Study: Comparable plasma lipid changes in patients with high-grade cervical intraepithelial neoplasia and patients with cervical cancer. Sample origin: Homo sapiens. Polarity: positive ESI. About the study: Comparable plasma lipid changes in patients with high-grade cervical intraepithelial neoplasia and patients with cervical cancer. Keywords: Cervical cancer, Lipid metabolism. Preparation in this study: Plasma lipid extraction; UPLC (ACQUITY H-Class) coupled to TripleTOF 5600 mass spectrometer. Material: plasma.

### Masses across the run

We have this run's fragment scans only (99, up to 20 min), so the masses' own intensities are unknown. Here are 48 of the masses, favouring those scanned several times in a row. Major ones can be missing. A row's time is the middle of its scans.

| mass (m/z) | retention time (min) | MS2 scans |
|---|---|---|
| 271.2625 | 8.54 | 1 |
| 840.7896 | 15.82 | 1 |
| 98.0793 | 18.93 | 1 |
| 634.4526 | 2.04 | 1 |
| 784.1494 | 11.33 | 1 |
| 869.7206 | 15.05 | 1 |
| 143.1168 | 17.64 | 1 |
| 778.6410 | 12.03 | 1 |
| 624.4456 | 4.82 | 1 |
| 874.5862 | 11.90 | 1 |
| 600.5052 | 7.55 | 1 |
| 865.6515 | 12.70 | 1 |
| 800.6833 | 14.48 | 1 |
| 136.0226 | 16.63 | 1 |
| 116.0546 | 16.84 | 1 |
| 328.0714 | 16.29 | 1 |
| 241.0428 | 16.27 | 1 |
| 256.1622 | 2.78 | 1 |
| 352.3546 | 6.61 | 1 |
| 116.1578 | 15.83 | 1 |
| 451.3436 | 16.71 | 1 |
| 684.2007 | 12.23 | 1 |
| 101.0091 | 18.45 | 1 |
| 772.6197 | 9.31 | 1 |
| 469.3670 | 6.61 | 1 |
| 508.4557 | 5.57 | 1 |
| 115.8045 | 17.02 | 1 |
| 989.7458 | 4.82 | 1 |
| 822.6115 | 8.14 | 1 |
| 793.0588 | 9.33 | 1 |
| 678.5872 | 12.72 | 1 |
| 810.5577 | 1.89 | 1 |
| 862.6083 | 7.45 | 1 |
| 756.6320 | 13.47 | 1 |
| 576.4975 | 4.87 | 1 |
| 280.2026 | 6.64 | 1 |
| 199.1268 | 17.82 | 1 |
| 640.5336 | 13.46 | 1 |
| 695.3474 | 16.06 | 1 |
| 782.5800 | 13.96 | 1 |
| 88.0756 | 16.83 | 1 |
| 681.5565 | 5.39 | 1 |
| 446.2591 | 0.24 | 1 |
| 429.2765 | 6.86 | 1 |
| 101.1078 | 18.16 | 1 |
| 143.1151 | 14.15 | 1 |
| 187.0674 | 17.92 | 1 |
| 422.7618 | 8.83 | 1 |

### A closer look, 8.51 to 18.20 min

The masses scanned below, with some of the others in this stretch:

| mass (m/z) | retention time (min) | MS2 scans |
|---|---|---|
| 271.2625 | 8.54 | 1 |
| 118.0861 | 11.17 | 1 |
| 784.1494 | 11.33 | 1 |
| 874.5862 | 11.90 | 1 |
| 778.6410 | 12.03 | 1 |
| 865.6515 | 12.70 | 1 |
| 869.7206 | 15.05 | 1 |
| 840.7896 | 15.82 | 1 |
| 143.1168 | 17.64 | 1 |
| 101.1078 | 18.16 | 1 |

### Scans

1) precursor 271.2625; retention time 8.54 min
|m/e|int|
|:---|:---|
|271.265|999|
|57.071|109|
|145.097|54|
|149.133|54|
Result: Best ion formula, uncertain: C17H35O2+.
Candidates for C17H34O2 [M+H]+, with the chance of each:
  Methyl hexadecanoate, CCCCCCCCCCCCCCCC(=O)OC 30%
  something else 70%
Peak formulas, by exact mass:
  57.071 = C4H9+
  149.133 = C11H17+
  271.265 = precursor

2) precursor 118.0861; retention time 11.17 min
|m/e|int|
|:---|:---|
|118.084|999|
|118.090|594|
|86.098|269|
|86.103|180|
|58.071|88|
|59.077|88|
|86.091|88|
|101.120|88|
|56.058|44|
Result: Best ion formula, uncertain: C5H12NO2+. A better scan would help confirm this.

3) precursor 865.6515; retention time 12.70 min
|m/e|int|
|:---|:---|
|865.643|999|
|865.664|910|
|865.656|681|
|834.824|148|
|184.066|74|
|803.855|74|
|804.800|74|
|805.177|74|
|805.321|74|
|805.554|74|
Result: Best ion formula, uncertain: C49H90N2O8P+. A better scan would help confirm this.

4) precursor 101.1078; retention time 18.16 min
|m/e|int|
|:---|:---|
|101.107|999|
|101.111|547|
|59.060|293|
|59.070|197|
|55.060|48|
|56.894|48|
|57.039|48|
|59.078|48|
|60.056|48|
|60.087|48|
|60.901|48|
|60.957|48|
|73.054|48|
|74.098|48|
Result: Best ion formula, uncertain: C5H13N2+.

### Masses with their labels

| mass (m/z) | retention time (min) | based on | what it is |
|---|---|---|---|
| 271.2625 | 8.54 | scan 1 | tentatively C17H35O2+ |
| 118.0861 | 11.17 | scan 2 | tentatively C5H12NO2+ |
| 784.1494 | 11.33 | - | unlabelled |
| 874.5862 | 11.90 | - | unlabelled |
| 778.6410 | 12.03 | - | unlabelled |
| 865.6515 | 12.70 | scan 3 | tentatively C49H90N2O8P+ |
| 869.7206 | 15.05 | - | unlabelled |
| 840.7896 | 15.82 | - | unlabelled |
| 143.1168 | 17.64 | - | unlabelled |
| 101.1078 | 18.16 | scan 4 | tentatively C5H13N2+ |